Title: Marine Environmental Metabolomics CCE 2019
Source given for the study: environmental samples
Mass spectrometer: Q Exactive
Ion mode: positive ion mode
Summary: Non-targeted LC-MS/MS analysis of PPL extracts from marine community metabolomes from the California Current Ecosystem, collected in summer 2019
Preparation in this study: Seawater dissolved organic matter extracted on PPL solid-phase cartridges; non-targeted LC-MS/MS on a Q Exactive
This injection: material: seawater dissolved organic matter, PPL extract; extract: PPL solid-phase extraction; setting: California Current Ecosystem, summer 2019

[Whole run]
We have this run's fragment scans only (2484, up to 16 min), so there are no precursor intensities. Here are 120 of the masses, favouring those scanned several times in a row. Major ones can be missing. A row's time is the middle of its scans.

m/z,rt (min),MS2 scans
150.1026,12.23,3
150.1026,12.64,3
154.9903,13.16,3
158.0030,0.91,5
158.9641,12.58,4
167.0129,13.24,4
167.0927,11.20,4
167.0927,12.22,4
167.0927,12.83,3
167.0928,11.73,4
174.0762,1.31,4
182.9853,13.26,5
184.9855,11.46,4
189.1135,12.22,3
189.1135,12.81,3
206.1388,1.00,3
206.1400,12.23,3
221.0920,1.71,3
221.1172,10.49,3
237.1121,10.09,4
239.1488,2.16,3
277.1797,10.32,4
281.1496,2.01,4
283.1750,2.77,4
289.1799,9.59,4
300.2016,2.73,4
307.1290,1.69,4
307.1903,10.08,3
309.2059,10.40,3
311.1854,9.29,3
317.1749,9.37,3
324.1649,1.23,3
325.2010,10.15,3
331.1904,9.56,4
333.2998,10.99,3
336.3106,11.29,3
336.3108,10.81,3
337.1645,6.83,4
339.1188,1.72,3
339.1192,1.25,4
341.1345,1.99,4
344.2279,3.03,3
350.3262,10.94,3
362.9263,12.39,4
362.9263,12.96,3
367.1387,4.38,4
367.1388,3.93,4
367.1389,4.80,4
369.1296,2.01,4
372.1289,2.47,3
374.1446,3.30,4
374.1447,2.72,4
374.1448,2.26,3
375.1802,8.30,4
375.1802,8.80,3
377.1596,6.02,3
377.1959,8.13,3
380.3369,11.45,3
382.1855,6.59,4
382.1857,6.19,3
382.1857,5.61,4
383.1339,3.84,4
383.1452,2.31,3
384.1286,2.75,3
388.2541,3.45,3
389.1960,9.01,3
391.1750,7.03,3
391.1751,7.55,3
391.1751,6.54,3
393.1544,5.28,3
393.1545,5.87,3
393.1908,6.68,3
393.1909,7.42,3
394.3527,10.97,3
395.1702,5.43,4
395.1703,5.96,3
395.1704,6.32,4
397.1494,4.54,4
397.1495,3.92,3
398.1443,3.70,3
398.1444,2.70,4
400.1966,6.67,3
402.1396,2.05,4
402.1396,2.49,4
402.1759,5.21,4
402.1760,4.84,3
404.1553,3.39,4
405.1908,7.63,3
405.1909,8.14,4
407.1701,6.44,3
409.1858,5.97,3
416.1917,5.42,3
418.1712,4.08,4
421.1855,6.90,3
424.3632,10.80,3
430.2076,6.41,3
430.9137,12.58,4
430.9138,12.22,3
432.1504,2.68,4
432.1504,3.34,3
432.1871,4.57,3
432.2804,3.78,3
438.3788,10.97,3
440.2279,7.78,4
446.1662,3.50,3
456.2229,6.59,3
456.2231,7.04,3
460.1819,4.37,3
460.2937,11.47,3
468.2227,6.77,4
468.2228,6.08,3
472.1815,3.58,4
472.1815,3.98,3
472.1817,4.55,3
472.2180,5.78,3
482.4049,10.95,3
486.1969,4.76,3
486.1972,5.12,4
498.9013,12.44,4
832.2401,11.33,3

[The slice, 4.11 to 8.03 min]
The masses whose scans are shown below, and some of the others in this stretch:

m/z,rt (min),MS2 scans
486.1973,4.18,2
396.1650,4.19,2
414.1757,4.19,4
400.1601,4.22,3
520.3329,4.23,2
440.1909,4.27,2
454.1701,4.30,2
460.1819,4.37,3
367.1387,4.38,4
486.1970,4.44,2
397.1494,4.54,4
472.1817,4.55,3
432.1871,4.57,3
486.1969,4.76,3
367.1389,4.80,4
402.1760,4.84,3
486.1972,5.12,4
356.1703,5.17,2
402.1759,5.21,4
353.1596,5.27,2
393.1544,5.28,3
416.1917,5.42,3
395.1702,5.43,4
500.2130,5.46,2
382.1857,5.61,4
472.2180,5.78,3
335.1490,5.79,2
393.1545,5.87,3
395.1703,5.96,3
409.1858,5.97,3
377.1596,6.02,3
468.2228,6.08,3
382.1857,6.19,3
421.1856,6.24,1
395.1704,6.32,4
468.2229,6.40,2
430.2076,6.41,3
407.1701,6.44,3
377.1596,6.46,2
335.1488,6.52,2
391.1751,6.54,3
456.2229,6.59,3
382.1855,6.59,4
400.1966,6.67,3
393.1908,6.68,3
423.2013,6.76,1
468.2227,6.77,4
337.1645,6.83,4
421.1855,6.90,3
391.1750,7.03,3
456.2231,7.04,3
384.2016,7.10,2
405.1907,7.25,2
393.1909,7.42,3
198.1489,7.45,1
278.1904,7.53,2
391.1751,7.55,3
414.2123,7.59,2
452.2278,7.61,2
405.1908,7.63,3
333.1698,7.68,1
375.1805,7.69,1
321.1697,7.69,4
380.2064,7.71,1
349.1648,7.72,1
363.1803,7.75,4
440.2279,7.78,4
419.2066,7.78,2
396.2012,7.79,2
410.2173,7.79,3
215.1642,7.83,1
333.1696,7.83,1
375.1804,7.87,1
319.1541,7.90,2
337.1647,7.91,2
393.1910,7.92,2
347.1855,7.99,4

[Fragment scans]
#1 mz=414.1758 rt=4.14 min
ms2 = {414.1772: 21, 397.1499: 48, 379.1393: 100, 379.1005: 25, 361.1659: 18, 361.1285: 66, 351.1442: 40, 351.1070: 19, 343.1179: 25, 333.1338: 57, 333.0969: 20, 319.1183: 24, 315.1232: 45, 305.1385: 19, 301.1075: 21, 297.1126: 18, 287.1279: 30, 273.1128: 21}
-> C19H28NO9+; most likely C19H24O9 as [M+NH4]+. No structure assigned. Estimated probability 0.99.
Peak assignments: m/z 273.1128 C16H17O4+; m/z 287.1279 C17H19O4+; m/z 297.1126 C18H17O4+; m/z 301.1075 C17H17O5+; m/z 305.1385 C17H21O5+; m/z 315.1232 C18H19O5+; m/z 319.1183 C17H19O6+; m/z 333.0969 C17H17O7+; m/z 333.1338 C18H21O6+; m/z 343.1179 C19H19O6+; m/z 351.1070 C17H19O8+; m/z 351.1442 C18H23O7+; m/z 361.1285 C19H21O7+; m/z 379.1393 C19H23O8+; m/z 397.1499 C19H25O9+; m/z 414.1772 C19H28NO9+ precursor

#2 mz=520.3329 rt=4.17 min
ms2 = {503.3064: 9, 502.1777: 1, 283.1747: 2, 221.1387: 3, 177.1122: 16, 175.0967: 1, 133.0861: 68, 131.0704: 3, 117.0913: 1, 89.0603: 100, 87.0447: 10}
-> undecaethylene glycol, C22H46O12, [M+NH4]+, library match (level 2). SMILES C(COCCO)OCCOCCOCCOCCOCCOCCOCCOCCOCCO No standard was run, so an isomer is possible.
Peak assignments: m/z 87.0447 C4H7O2+; m/z 89.0603 C4H9O2+ (*CCOCCO); m/z 131.0704 C6H11O3+; m/z 133.0861 C6H13O3+ (*CCOCCOCCO); m/z 175.0967 C8H15O4+; m/z 177.1122 C8H17O4+ (*CCOCCOCCOCCO); m/z 221.1387 C10H21O5+ (*CCOCCOCCOCCOCCO); m/z 503.3064 C22H47O12+

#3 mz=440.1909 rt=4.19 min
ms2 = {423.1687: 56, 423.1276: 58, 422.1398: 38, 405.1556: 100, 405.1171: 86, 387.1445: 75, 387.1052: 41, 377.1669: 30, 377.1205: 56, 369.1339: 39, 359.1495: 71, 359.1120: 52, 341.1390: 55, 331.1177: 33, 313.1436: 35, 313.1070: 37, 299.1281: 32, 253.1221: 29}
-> Ion formula C21H30NO9+; adduct and structure open. Estimated probability 0.90.
Peak assignments: m/z 299.1281 C18H19O4+; m/z 313.1070 C18H17O5+; m/z 313.1436 C19H21O4+; m/z 331.1177 C18H19O6+; m/z 341.1390 C20H21O5+; m/z 359.1495 C20H23O6+; m/z 369.1339 C21H21O6+; m/z 387.1445 C21H23O7+; m/z 405.1556 C21H25O8+

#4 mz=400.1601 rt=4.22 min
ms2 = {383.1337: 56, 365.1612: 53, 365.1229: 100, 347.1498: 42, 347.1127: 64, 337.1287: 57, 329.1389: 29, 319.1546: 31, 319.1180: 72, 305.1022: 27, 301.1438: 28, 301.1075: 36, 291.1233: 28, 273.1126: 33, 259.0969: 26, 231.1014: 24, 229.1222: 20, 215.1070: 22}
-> Ion formula C18H26NO9+; adduct and structure open. Estimated probability 1.00.
Peak assignments: m/z 215.1070 C14H15O2+; m/z 229.1222 C15H17O2+; m/z 231.1014 C14H15O3+; m/z 259.0969 C15H15O4+; m/z 273.1126 C16H17O4+; m/z 291.1233 C16H19O5+; m/z 301.1075 C17H17O5+; m/z 305.1022 C16H17O6+; m/z 319.1180 C17H19O6+; m/z 337.1287 C17H21O7+; m/z 347.1127 C18H19O7+; m/z 365.1229 C18H21O8+; m/z 383.1337 C18H23O9+

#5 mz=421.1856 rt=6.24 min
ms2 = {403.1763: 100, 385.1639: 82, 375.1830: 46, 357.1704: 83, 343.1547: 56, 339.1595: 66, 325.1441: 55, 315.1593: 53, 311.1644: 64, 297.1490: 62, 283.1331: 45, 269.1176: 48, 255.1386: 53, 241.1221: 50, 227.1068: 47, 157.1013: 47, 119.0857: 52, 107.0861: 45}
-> C22H29O8+; most likely C22H28O8 as [M+H]+. No structure assigned. Estimated probability 0.92.
Peak assignments: m/z 107.0861 C8H11+; m/z 119.0857 C9H11+; m/z 157.1013 C12H13+; m/z 227.1068 C15H15O2+; m/z 241.1221 C16H17O2+; m/z 255.1386 C17H19O2+; m/z 269.1176 C17H17O3+; m/z 283.1331 C18H19O3+; m/z 297.1490 C19H21O3+; m/z 311.1644 C20H23O3+; m/z 315.1593 C19H23O4+; m/z 325.1441 C20H21O4+; m/z 339.1595 C21H23O4+; m/z 343.1547 C20H23O5+; m/z 357.1704 C21H25O5+; m/z 403.1763 C22H27O7+

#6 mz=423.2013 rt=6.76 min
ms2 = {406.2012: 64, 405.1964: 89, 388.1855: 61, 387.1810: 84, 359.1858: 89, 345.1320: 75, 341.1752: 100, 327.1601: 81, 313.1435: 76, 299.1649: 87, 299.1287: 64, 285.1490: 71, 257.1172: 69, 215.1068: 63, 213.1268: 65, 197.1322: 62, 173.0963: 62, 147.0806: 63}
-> C22H31O8+; most likely C22H30O8 as [M+H]+. No structure assigned. Estimated probability 0.93. Likely class: Prenol lipids.
Peak assignments: m/z 147.0806 C10H11O+; m/z 197.1322 C15H17+; m/z 215.1068 C14H15O2+; m/z 257.1172 C16H17O3+; m/z 285.1490 C18H21O3+; m/z 299.1649 C19H23O3+; m/z 313.1435 C19H21O4+; m/z 327.1601 C20H23O4+; m/z 341.1752 C21H25O4+; m/z 359.1858 C21H27O5+; m/z 387.1810 C22H27O6+; m/z 406.2012 C22H30O7+•
Possible structures for C22H30O8 [M+H]+ (probability): Picrasin F, COC1=CC(C)C2CC3OC(=O)CC4(O)C(C)(O)C5OCOC5C(C2(C)C1=O)C34C: 0.14; none of these: 0.86

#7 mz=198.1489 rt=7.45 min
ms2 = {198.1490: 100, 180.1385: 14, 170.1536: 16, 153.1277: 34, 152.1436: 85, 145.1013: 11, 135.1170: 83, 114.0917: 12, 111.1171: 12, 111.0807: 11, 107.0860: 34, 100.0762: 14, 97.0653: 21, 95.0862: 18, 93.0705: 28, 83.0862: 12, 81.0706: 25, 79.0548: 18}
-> Ion formula C11H20NO2+; adduct and structure open. Estimated probability 1.00.
Peak assignments: m/z 79.0548 C6H7+; m/z 81.0706 C6H9+; m/z 83.0862 C6H11+; m/z 93.0705 C7H9+; m/z 95.0862 C7H11+; m/z 97.0653 C6H9O+; m/z 100.0762 C5H10NO+; m/z 107.0860 C8H11+; m/z 111.0807 C7H11O+; m/z 111.1171 C8H15+; m/z 114.0917 C6H12NO+; m/z 135.1170 C10H15+; m/z 145.1013 C11H13+; m/z 152.1436 C10H18N+; m/z 153.1277 C10H17O+; m/z 170.1536 C10H20NO+; m/z 180.1385 C11H18NO+; m/z 198.1490 C11H20NO2+ precursor

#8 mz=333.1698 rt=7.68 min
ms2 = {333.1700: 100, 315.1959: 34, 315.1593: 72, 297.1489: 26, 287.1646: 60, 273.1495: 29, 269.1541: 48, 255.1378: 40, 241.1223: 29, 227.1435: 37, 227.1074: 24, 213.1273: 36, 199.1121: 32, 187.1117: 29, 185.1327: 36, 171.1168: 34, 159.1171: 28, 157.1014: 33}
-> Ion formula C19H25O5+; adduct and structure open. Estimated probability 1.00.
Peak assignments: m/z 157.1014 C12H13+; m/z 159.1171 C12H15+; m/z 171.1168 C13H15+; m/z 185.1327 C14H17+; m/z 187.1117 C13H15O+; m/z 199.1121 C14H15O+; m/z 213.1273 C15H17O+; m/z 227.1074 C15H15O2+; m/z 227.1435 C16H19O+; m/z 241.1223 C16H17O2+; m/z 255.1378 C17H19O2+; m/z 269.1541 C18H21O2+; m/z 273.1495 C17H21O3+; m/z 287.1646 C18H23O3+; m/z 297.1489 C19H21O3+; m/z 315.1593 C19H23O4+; m/z 333.1700 C19H25O5+ precursor

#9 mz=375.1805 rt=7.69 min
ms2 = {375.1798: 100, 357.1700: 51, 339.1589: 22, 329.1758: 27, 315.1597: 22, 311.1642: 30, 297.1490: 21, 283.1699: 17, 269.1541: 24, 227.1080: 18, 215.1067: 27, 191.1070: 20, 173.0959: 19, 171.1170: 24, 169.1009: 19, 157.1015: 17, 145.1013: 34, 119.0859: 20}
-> Ion formula C21H27O6+; adduct and structure open. Estimated probability 1.00.
Peak assignments: m/z 119.0859 C9H11+; m/z 145.1013 C11H13+; m/z 157.1015 C12H13+; m/z 169.1009 C13H13+; m/z 171.1170 C13H15+; m/z 191.1070 C12H15O2+; m/z 215.1067 C14H15O2+; m/z 227.1080 C15H15O2+; m/z 269.1541 C18H21O2+; m/z 283.1699 C19H23O2+; m/z 297.1490 C19H21O3+; m/z 311.1642 C20H23O3+; m/z 315.1597 C19H23O4+; m/z 329.1758 C20H25O4+; m/z 339.1589 C21H23O4+; m/z 357.1700 C21H25O5+; m/z 375.1798 C21H27O6+ precursor

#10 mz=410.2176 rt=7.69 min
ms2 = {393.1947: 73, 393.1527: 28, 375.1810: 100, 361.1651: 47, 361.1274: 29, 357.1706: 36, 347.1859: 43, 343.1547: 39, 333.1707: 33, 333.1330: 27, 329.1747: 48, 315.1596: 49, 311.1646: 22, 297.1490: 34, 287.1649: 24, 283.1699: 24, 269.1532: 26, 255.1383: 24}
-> C21H32NO7+; most likely C21H28O7 as [M+NH4]+. No structure assigned. Estimated probability 0.96.
Peak assignments: m/z 283.1699 C19H23O2+; m/z 287.1649 C18H23O3+; m/z 297.1490 C19H21O3+; m/z 311.1646 C20H23O3+; m/z 315.1596 C19H23O4+; m/z 329.1747 C20H25O4+; m/z 333.1330 C18H21O6+; m/z 333.1707 C19H25O5+; m/z 343.1547 C20H23O5+; m/z 347.1859 C20H27O5+; m/z 357.1706 C21H25O5+; m/z 361.1651 C20H25O6+; m/z 375.1810 C21H27O6+

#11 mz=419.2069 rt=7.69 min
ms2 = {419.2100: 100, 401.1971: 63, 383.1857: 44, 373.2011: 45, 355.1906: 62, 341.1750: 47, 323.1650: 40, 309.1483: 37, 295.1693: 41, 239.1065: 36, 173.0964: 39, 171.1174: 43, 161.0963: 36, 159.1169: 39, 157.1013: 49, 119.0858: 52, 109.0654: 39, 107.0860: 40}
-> Ion formula C23H31O7+; adduct and structure open. Estimated probability 0.99.
Peak assignments: m/z 107.0860 C8H11+; m/z 109.0654 C7H9O+; m/z 119.0858 C9H11+; m/z 157.1013 C12H13+; m/z 159.1169 C12H15+; m/z 161.0963 C11H13O+; m/z 171.1174 C13H15+; m/z 239.1065 C16H15O2+; m/z 295.1693 C20H23O2+; m/z 309.1483 C20H21O3+; m/z 323.1650 C21H23O3+; m/z 341.1750 C21H25O4+; m/z 355.1906 C22H27O4+; m/z 373.2011 C22H29O5+; m/z 383.1857 C23H27O5+; m/z 401.1971 C23H29O6+; m/z 419.2100 C23H31O7+ precursor

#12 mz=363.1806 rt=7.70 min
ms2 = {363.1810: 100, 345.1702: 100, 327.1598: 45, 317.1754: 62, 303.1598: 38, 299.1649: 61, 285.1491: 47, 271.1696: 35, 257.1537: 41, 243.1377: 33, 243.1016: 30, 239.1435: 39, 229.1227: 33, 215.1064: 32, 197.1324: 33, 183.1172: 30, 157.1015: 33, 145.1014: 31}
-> Ion formula C20H27O6+; adduct and structure open. Estimated probability 1.00.
Peak assignments: m/z 145.1014 C11H13+; m/z 157.1015 C12H13+; m/z 183.1172 C14H15+; m/z 197.1324 C15H17+; m/z 215.1064 C14H15O2+; m/z 229.1227 C15H17O2+; m/z 239.1435 C17H19O+; m/z 243.1016 C15H15O3+; m/z 243.1377 C16H19O2+; m/z 257.1537 C17H21O2+; m/z 271.1696 C18H23O2+; m/z 285.1491 C18H21O3+; m/z 299.1649 C19H23O3+; m/z 303.1598 C18H23O4+; m/z 317.1754 C19H25O4+; m/z 327.1598 C20H23O4+; m/z 345.1702 C20H25O5+; m/z 363.1810 C20H27O6+ precursor

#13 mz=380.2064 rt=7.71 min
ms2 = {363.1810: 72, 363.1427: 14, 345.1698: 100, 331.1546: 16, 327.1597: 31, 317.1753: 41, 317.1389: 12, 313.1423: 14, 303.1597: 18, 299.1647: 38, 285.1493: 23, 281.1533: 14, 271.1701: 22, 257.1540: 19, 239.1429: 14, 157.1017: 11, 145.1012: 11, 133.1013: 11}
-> C20H30NO6+; most likely C20H26O6 as [M+NH4]+. No structure assigned. Estimated probability 0.97.
Peak assignments: m/z 133.1013 C10H13+; m/z 145.1012 C11H13+; m/z 157.1017 C12H13+; m/z 239.1429 C17H19O+; m/z 257.1540 C17H21O2+; m/z 271.1701 C18H23O2+; m/z 281.1533 C19H21O2+; m/z 285.1493 C18H21O3+; m/z 299.1647 C19H23O3+; m/z 303.1597 C18H23O4+; m/z 317.1389 C18H21O5+; m/z 317.1753 C19H25O4+; m/z 327.1597 C20H23O4+; m/z 331.1546 C19H23O5+; m/z 345.1698 C20H25O5+; m/z 363.1810 C20H27O6+

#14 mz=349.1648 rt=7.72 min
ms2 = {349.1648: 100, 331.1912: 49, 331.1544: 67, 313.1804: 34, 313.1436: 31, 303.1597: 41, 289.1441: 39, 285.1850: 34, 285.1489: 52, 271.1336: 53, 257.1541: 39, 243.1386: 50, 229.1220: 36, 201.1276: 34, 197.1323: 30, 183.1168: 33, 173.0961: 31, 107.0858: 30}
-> Ion formula C19H25O6+; adduct and structure open. Estimated probability 1.00.
Peak assignments: m/z 107.0858 C8H11+; m/z 183.1168 C14H15+; m/z 197.1323 C15H17+; m/z 201.1276 C14H17O+; m/z 229.1220 C15H17O2+; m/z 243.1386 C16H19O2+; m/z 257.1541 C17H21O2+; m/z 271.1336 C17H19O3+; m/z 285.1489 C18H21O3+; m/z 289.1441 C17H21O4+; m/z 303.1597 C18H23O4+; m/z 313.1436 C19H21O4+; m/z 331.1544 C19H23O5+; m/z 349.1648 C19H25O6+ precursor

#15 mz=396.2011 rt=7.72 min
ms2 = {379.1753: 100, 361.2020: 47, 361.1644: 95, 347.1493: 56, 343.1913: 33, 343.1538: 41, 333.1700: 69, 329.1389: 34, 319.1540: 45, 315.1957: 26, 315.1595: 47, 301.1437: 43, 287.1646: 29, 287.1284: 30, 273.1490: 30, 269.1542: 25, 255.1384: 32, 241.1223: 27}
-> C20H30NO7+; most likely C20H26O7 as [M+NH4]+. No structure assigned. Estimated probability 0.96.
Peak assignments: m/z 255.1384 C17H19O2+; m/z 269.1542 C18H21O2+; m/z 273.1490 C17H21O3+; m/z 287.1284 C17H19O4+; m/z 287.1646 C18H23O3+; m/z 301.1437 C18H21O4+; m/z 315.1595 C19H23O4+; m/z 319.1540 C18H23O5+; m/z 329.1389 C19H21O5+; m/z 333.1700 C19H25O5+; m/z 343.1538 C20H23O5+; m/z 347.1493 C19H23O6+; m/z 361.1644 C20H25O6+; m/z 379.1753 C20H27O7+

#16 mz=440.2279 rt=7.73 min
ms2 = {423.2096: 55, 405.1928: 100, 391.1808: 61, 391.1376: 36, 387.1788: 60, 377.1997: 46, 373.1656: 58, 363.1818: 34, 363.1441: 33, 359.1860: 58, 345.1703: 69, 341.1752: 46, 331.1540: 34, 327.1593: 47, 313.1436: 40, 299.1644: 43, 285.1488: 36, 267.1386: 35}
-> C22H34NO8+; most likely C22H30O8 as [M+NH4]+. No structure assigned. Estimated probability 0.98.
Peak assignments: m/z 299.1644 C19H23O3+; m/z 313.1436 C19H21O4+; m/z 327.1593 C20H23O4+; m/z 331.1540 C19H23O5+; m/z 341.1752 C21H25O4+; m/z 345.1703 C20H25O5+; m/z 359.1860 C21H27O5+; m/z 363.1441 C19H23O7+; m/z 363.1818 C20H27O6+; m/z 373.1656 C21H25O6+; m/z 405.1928 C22H29O7+

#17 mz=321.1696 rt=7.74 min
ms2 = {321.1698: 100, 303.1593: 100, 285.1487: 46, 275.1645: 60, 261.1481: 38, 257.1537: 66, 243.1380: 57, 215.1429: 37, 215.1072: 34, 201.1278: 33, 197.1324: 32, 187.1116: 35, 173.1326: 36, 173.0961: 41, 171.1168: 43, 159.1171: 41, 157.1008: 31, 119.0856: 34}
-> C18H25O5+; most likely C18H24O5 as [M+H]+. No structure assigned. Estimated probability 0.87.
Peak assignments: m/z 119.0856 C9H11+; m/z 157.1008 C12H13+; m/z 159.1171 C12H15+; m/z 171.1168 C13H15+; m/z 173.1326 C13H17+; m/z 187.1116 C13H15O+; m/z 197.1324 C15H17+; m/z 201.1278 C14H17O+; m/z 215.1072 C14H15O2+; m/z 215.1429 C15H19O+; m/z 243.1380 C16H19O2+; m/z 257.1537 C17H21O2+; m/z 275.1645 C17H23O3+; m/z 285.1487 C18H21O3+; m/z 303.1593 C18H23O4+; m/z 321.1698 C18H25O5+ precursor

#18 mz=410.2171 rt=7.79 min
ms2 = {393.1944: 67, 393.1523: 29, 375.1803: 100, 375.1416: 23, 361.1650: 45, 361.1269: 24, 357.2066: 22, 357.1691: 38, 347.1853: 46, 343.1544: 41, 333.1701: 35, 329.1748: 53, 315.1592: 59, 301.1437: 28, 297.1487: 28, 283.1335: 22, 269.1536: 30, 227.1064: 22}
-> C21H32NO7+; most likely C21H28O7 as [M+NH4]+. No structure assigned. Estimated probability 0.96.
Peak assignments: m/z 269.1536 C18H21O2+; m/z 283.1335 C18H19O3+; m/z 297.1487 C19H21O3+; m/z 301.1437 C18H21O4+; m/z 315.1592 C19H23O4+; m/z 329.1748 C20H25O4+; m/z 333.1701 C19H25O5+; m/z 343.1544 C20H23O5+; m/z 347.1853 C20H27O5+; m/z 357.1691 C21H25O5+; m/z 361.1650 C20H25O6+; m/z 375.1803 C21H27O6+

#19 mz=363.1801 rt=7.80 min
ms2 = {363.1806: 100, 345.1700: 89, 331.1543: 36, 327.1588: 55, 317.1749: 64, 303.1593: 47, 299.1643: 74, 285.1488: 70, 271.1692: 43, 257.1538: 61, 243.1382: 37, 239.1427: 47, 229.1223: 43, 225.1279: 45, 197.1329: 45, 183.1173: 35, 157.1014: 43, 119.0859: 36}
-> Ion formula C20H27O6+; adduct and structure open. Estimated probability 1.00.
Peak assignments: m/z 119.0859 C9H11+; m/z 157.1014 C12H13+; m/z 183.1173 C14H15+; m/z 197.1329 C15H17+; m/z 225.1279 C16H17O+; m/z 229.1223 C15H17O2+; m/z 239.1427 C17H19O+; m/z 243.1382 C16H19O2+; m/z 257.1538 C17H21O2+; m/z 271.1692 C18H23O2+; m/z 285.1488 C18H21O3+; m/z 299.1643 C19H23O3+; m/z 303.1593 C18H23O4+; m/z 317.1749 C19H25O4+; m/z 327.1588 C20H23O4+; m/z 331.1543 C19H23O5+; m/z 345.1700 C20H25O5+; m/z 363.1806 C20H27O6+ precursor

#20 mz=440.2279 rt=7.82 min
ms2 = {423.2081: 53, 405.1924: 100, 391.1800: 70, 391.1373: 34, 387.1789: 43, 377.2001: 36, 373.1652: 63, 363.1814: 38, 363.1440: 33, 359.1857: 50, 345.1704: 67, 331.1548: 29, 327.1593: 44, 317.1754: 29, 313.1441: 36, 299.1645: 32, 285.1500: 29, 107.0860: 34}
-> C22H34NO8+; most likely C22H30O8 as [M+NH4]+. No structure assigned. Estimated probability 0.97.
Peak assignments: m/z 107.0860 C8H11+; m/z 299.1645 C19H23O3+; m/z 313.1441 C19H21O4+; m/z 317.1754 C19H25O4+; m/z 327.1593 C20H23O4+; m/z 331.1548 C19H23O5+; m/z 345.1704 C20H25O5+; m/z 359.1857 C21H27O5+; m/z 363.1440 C19H23O7+; m/z 363.1814 C20H27O6+; m/z 373.1652 C21H25O6+; m/z 405.1924 C22H29O7+

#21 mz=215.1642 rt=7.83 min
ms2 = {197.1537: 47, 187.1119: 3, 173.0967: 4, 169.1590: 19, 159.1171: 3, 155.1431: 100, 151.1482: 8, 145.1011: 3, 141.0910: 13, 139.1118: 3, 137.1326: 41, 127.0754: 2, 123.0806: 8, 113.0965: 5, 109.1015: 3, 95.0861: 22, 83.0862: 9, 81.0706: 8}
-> C12H23O3+; most likely C12H22O3 as [M+H]+. No structure assigned. Estimated probability 0.97.
Peak assignments: m/z 81.0706 C6H9+; m/z 83.0862 C6H11+; m/z 95.0861 C7H11+; m/z 113.0965 C7H13O+; m/z 137.1326 C10H17+; m/z 141.0910 C8H13O2+; m/z 151.1482 C11H19+; m/z 155.1431 C10H19O+; m/z 169.1590 C11H21O+; m/z 197.1537 C12H21O2+

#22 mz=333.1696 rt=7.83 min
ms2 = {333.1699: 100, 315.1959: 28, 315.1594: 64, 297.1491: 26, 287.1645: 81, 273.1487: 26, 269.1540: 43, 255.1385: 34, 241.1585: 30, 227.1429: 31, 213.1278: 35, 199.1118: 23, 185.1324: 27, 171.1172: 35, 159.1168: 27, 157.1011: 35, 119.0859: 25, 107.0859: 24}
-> Ion formula C19H25O5+; adduct and structure open. Estimated probability 1.00.
Peak assignments: m/z 107.0859 C8H11+; m/z 119.0859 C9H11+; m/z 157.1011 C12H13+; m/z 159.1168 C12H15+; m/z 171.1172 C13H15+; m/z 185.1324 C14H17+; m/z 199.1118 C14H15O+; m/z 213.1278 C15H17O+; m/z 227.1429 C16H19O+; m/z 241.1585 C17H21O+; m/z 255.1385 C17H19O2+; m/z 269.1540 C18H21O2+; m/z 273.1487 C17H21O3+; m/z 287.1645 C18H23O3+; m/z 297.1491 C19H21O3+; m/z 315.1594 C19H23O4+; m/z 333.1699 C19H25O5+ precursor

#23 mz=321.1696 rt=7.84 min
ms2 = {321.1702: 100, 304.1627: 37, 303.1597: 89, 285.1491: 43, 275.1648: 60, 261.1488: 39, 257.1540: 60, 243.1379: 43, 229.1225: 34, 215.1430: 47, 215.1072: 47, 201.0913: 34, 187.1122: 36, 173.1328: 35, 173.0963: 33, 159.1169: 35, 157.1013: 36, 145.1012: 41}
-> C18H25O5+; most likely C18H24O5 as [M+H]+. No structure assigned. Estimated probability 0.86.
Peak assignments: m/z 145.1012 C11H13+; m/z 157.1013 C12H13+; m/z 159.1169 C12H15+; m/z 173.1328 C13H17+; m/z 187.1122 C13H15O+; m/z 201.0913 C13H13O2+; m/z 215.1072 C14H15O2+; m/z 215.1430 C15H19O+; m/z 229.1225 C15H17O2+; m/z 243.1379 C16H19O2+; m/z 257.1540 C17H21O2+; m/z 261.1488 C16H21O3+; m/z 275.1648 C17H23O3+; m/z 285.1491 C18H21O3+; m/z 303.1597 C18H23O4+; m/z 321.1702 C18H25O5+ precursor

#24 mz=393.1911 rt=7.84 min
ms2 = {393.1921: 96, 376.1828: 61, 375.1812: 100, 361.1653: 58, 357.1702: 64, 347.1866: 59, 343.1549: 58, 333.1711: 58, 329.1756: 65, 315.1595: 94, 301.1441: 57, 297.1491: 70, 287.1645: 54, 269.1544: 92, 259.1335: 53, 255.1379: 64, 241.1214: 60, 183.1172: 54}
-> Ion formula C21H29O7+; adduct and structure open. Estimated probability 1.00.
Peak assignments: m/z 183.1172 C14H15+; m/z 255.1379 C17H19O2+; m/z 259.1335 C16H19O3+; m/z 269.1544 C18H21O2+; m/z 287.1645 C18H23O3+; m/z 297.1491 C19H21O3+; m/z 301.1441 C18H21O4+; m/z 315.1595 C19H23O4+; m/z 329.1756 C20H25O4+; m/z 333.1711 C19H25O5+; m/z 343.1549 C20H23O5+; m/z 347.1866 C20H27O5+; m/z 357.1702 C21H25O5+; m/z 361.1653 C20H25O6+; m/z 375.1812 C21H27O6+; m/z 393.1921 C21H29O7+ precursor

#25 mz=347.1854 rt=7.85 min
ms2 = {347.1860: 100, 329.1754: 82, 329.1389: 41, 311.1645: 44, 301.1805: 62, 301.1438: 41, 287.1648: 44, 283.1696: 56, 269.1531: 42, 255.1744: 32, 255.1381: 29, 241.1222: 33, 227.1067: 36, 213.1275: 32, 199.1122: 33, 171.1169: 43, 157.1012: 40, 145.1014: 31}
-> Ion formula C20H27O5+; adduct and structure open. Estimated probability 1.00.
Peak assignments: m/z 145.1014 C11H13+; m/z 157.1012 C12H13+; m/z 171.1169 C13H15+; m/z 199.1122 C14H15O+; m/z 213.1275 C15H17O+; m/z 227.1067 C15H15O2+; m/z 241.1222 C16H17O2+; m/z 255.1381 C17H19O2+; m/z 255.1744 C18H23O+; m/z 283.1696 C19H23O2+; m/z 287.1648 C18H23O3+; m/z 301.1438 C18H21O4+; m/z 301.1805 C19H25O3+; m/z 311.1645 C20H23O3+; m/z 329.1754 C20H25O4+; m/z 347.1860 C20H27O5+ precursor

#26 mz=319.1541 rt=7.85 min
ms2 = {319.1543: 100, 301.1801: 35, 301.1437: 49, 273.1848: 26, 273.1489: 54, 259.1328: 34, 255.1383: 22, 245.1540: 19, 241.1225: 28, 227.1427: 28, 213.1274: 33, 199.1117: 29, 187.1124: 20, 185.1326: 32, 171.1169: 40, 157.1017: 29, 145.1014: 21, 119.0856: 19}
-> Ion formula C18H23O5+; adduct and structure open. Estimated probability 1.00.
Peak assignments: m/z 119.0856 C9H11+; m/z 145.1014 C11H13+; m/z 157.1017 C12H13+; m/z 171.1169 C13H15+; m/z 185.1326 C14H17+; m/z 187.1124 C13H15O+; m/z 199.1117 C14H15O+; m/z 213.1274 C15H17O+; m/z 227.1427 C16H19O+; m/z 241.1225 C16H17O2+; m/z 245.1540 C16H21O2+; m/z 255.1383 C17H19O2+; m/z 259.1328 C16H19O3+; m/z 273.1489 C17H21O3+; m/z 301.1437 C18H21O4+; m/z 319.1543 C18H23O5+ precursor

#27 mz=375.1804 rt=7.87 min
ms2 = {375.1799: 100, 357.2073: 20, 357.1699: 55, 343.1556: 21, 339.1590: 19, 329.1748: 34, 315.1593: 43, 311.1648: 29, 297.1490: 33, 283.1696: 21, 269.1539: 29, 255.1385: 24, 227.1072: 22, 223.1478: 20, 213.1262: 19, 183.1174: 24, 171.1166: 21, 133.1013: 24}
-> Ion formula C21H27O6+; adduct and structure open. Estimated probability 1.00.
Peak assignments: m/z 133.1013 C10H13+; m/z 171.1166 C13H15+; m/z 183.1174 C14H15+; m/z 223.1478 C17H19+; m/z 227.1072 C15H15O2+; m/z 255.1385 C17H19O2+; m/z 269.1539 C18H21O2+; m/z 283.1696 C19H23O2+; m/z 297.1490 C19H21O3+; m/z 311.1648 C20H23O3+; m/z 315.1593 C19H23O4+; m/z 329.1748 C20H25O4+; m/z 339.1590 C21H23O4+; m/z 343.1556 C20H23O5+; m/z 357.1699 C21H25O5+; m/z 375.1799 C21H27O6+ precursor

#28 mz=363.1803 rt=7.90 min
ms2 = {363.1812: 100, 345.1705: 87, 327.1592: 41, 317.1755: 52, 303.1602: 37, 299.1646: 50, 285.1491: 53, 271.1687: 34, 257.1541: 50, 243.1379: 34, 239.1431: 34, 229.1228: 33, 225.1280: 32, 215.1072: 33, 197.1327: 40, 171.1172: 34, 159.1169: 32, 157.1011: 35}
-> Ion formula C20H27O6+; adduct and structure open. Estimated probability 1.00.
Peak assignments: m/z 157.1011 C12H13+; m/z 159.1169 C12H15+; m/z 171.1172 C13H15+; m/z 197.1327 C15H17+; m/z 215.1072 C14H15O2+; m/z 225.1280 C16H17O+; m/z 229.1228 C15H17O2+; m/z 239.1431 C17H19O+; m/z 243.1379 C16H19O2+; m/z 257.1541 C17H21O2+; m/z 285.1491 C18H21O3+; m/z 299.1646 C19H23O3+; m/z 303.1602 C18H23O4+; m/z 317.1755 C19H25O4+; m/z 327.1592 C20H23O4+; m/z 345.1705 C20H25O5+; m/z 363.1812 C20H27O6+ precursor

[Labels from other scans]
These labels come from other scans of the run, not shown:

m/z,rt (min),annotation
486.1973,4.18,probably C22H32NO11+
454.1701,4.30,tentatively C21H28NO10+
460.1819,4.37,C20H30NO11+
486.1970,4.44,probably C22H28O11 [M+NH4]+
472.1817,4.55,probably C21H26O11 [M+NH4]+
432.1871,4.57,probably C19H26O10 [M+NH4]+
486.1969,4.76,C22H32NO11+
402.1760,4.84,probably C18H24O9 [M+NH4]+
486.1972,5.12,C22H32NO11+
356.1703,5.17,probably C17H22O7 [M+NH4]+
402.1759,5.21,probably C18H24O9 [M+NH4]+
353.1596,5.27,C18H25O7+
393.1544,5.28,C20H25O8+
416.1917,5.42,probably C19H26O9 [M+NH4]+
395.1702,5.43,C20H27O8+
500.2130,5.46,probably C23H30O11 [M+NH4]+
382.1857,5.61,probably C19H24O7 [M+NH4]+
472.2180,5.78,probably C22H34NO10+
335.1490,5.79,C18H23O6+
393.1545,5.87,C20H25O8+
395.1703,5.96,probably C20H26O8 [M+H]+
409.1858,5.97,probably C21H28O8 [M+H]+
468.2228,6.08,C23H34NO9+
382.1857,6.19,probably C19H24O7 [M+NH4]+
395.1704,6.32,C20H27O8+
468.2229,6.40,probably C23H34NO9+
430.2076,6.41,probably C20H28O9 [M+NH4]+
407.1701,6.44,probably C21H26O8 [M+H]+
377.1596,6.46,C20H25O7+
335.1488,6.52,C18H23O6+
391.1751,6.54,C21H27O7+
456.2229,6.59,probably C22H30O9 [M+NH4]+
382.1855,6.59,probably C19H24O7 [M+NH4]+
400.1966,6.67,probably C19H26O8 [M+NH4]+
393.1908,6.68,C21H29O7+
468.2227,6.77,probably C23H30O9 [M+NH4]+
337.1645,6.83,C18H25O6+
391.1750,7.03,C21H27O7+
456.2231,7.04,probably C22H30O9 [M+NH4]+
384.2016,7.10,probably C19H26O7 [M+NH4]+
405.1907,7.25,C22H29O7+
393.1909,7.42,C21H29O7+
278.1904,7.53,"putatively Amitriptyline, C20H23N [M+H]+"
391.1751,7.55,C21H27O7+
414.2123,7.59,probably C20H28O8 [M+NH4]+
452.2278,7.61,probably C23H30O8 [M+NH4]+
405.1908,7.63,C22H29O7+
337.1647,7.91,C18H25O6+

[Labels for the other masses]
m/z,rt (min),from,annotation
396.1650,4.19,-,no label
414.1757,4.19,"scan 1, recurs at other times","probably C19H24O9 [M+NH4]+ (perhaps background, or a peak's tail)"
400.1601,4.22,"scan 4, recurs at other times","C18H26NO9+ (perhaps background, or a peak's tail)"
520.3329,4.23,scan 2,"putatively undecaethylene glycol, C22H46O12 [M+NH4]+, usually a lab contaminant"
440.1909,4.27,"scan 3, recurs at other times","C21H30NO9+ (perhaps background, or a peak's tail)"
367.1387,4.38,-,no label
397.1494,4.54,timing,probably [M+H-H2O]+ of the molecule that gives 432.1871 (C19H26O10)
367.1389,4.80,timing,probably [M+H-H2O]+ of the molecule that gives 402.1760 (C18H24O9)
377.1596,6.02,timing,probably [M+H-H2O]+ of the molecule that gives 395.1703 (C20H26O8)
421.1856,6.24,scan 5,probably C22H28O8 [M+H]+
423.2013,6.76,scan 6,probably C22H30O8 [M+H]+
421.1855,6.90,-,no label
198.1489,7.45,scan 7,C11H20NO2+
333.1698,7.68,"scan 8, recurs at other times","C19H25O5+ (perhaps background, or a peak's tail)"
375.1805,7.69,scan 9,C21H27O6+
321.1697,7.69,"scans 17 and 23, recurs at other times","probably C18H24O5 [M+H]+ (perhaps background, or a peak's tail)"
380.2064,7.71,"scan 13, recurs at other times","probably C20H26O6 [M+NH4]+ (perhaps background, or a peak's tail)"
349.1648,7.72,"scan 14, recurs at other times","C19H25O6+ (perhaps background, or a peak's tail)"
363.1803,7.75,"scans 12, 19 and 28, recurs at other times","C20H27O6+ (perhaps background, or a peak's tail)"
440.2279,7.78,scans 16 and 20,probably C22H30O8 [M+NH4]+
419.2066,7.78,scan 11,C23H31O7+
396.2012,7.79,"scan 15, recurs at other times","probably C20H26O7 [M+NH4]+ (perhaps background, or a peak's tail)"
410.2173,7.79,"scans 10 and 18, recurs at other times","probably C21H28O7 [M+NH4]+ (perhaps background, or a peak's tail)"
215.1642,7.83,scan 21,probably C12H22O3 [M+H]+
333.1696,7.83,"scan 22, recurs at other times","C19H25O5+ (perhaps background, or a peak's tail)"
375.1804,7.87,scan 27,C21H27O6+
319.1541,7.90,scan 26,C18H23O5+
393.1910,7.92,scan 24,C21H29O7+
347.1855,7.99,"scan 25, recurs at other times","C20H27O5+ (perhaps background, or a peak's tail)"

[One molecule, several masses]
- At 4.57 min, 2 masses probably come from one molecule, C19H26O10: 432.1871 [M+NH4]+ and 397.1494 [M+H-H2O]+.
- At 4.84 min, 2 masses probably come from one molecule, C18H24O9: 402.1760 [M+NH4]+ and 367.1389 [M+H-H2O]+.
- At 5.96 min, 2 masses probably come from one molecule, C20H26O8: 395.1703 [M+H]+ and 377.1596 [M+H-H2O]+.